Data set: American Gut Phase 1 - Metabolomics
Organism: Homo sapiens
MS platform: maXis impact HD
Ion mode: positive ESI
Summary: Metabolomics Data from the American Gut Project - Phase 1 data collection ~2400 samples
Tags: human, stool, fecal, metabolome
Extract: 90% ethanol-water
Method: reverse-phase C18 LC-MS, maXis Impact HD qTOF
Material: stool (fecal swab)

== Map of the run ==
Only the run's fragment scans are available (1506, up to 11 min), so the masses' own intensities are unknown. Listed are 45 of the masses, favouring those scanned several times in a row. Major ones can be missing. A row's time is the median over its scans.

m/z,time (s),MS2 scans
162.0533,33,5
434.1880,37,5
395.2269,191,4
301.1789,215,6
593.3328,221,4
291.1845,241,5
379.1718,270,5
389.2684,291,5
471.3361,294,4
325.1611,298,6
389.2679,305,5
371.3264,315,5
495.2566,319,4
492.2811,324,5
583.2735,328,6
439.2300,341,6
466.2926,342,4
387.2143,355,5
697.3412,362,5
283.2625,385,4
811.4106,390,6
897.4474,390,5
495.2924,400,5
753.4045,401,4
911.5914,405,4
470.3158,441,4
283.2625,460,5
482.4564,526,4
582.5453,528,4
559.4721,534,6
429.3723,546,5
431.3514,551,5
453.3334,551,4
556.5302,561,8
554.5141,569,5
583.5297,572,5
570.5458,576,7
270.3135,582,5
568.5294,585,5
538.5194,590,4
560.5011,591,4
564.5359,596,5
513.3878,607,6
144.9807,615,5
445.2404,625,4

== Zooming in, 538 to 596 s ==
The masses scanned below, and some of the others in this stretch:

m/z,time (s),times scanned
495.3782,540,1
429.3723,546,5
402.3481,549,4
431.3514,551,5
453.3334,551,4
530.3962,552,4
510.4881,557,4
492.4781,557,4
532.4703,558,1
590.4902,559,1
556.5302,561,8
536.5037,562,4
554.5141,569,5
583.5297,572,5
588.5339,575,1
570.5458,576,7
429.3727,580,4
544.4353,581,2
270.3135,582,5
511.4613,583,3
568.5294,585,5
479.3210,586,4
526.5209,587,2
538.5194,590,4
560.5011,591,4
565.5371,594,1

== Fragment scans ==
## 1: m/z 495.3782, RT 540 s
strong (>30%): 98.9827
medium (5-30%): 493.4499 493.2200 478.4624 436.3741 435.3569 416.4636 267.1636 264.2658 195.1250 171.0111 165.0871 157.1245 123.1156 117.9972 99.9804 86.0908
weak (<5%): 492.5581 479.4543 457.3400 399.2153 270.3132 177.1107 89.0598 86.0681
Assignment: Losses from the precursor: C2H4O2 to 435.3569. Fragments with one fitting formula: 123.1156 C9H15+.

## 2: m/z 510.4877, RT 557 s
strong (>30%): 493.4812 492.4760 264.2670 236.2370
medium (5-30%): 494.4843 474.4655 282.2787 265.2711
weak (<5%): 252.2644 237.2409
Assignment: [M+H]+ of Cer 32:1;O2, C32H63NO3 (rule-based lipid annotation).
Peak assignments:
- 236.2370 = C16H30N+
- 264.2670 = C18H34N+
- 282.2787 = C18H36NO+
- 474.4655 = C32H60NO+ (2 H2O lost)
- 492.4760 = C32H62NO2+ (H2O lost)

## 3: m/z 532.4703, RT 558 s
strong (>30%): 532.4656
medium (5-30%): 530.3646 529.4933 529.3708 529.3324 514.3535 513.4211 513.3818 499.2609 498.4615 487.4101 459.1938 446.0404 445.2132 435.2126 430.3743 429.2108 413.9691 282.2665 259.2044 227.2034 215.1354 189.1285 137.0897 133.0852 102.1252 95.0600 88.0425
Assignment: Appears at about the same time as scan 2, and together they fit one molecule, C32H63NO3, as [M+H]+ there and [M+Na]+ here. So this ion is probably C32H63NNaO3+.

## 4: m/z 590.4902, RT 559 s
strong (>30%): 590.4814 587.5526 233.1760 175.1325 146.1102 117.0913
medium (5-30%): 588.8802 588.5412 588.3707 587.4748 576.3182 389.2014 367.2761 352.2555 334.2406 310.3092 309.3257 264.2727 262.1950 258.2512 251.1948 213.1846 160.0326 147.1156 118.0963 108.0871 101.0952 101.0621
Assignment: Best ion formula, uncertain: C38H65NNaO2+. This ion alone may not settle the call.

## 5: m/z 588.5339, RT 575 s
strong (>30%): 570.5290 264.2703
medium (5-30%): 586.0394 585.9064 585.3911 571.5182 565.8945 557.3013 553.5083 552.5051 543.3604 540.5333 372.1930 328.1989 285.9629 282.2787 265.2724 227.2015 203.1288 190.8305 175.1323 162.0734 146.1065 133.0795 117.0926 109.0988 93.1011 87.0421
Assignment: Best ion formula, uncertain: C38H70NO3+.

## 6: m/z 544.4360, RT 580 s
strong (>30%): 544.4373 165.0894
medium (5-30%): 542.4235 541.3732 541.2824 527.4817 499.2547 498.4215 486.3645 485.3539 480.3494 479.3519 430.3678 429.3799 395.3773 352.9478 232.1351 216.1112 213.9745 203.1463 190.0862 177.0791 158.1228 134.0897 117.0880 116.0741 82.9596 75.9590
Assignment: Best ion formula, uncertain: C34H58NO4+. A better scan would help confirm this.

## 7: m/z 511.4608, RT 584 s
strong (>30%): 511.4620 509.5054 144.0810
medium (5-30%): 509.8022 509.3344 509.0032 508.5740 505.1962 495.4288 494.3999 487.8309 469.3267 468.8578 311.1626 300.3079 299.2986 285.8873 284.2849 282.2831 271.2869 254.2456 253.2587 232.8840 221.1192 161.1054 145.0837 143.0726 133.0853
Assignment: [M+H]+ of C34H58N2O; probably tryptamine-C24:0, CCCCCCCCCCCCCCCCCCCCCCCC(=O)NCCc1c[nH]c2ccccc12 or a near isomer.

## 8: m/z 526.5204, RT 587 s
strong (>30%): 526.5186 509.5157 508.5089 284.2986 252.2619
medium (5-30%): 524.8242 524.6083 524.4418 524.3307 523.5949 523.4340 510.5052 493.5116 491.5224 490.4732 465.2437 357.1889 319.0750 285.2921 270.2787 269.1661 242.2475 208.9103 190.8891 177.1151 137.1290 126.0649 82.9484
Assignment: Best ion formula, uncertain: C33H68NO3+.

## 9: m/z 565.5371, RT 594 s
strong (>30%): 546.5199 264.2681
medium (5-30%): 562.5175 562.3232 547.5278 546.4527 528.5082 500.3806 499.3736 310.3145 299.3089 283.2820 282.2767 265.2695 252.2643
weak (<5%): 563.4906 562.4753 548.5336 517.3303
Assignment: [M+H]+ of Cer 36:2;O2, C36H69NO3. The selected precursor is its M+1 isotope peak. (p = 0.92)

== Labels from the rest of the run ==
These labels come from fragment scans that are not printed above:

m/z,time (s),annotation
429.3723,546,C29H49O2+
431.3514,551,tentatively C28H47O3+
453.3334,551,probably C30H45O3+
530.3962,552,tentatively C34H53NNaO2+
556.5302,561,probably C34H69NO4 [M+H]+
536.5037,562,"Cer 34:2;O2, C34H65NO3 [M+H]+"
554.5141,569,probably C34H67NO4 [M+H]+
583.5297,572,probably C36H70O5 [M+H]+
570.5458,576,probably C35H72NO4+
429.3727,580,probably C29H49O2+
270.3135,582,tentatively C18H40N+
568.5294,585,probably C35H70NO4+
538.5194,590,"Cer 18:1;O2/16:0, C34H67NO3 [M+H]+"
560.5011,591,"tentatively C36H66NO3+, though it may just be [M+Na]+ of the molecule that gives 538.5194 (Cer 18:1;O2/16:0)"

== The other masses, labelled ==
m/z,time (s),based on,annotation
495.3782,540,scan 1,unknown
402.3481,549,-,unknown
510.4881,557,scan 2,"Cer 32:1;O2, C32H63NO3 [M+H]+"
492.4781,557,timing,probably [M+H-H2O]+ of the molecule that gives 510.4881 (Cer 32:1;O2)
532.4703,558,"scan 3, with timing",probably [M+Na]+ of the molecule that gives 510.4881 (Cer 32:1;O2)
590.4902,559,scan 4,tentatively C38H65NNaO2+
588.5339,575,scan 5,tentatively C38H70NO3+
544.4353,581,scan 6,tentatively C34H58NO4+
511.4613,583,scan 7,"likely tryptamine-C24:0 or an isomer, C34H58N2O [M+H]+"
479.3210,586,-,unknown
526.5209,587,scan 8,tentatively C33H68NO3+
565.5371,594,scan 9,perhaps an isotope peak of C36H70NO3+

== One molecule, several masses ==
- At 557 s, 3 masses probably come from one molecule, Cer 32:1;O2 (C32H63NO3): 510.4881 [M+H]+, 532.4703 [M+Na]+ and 492.4781 [M+H-H2O]+.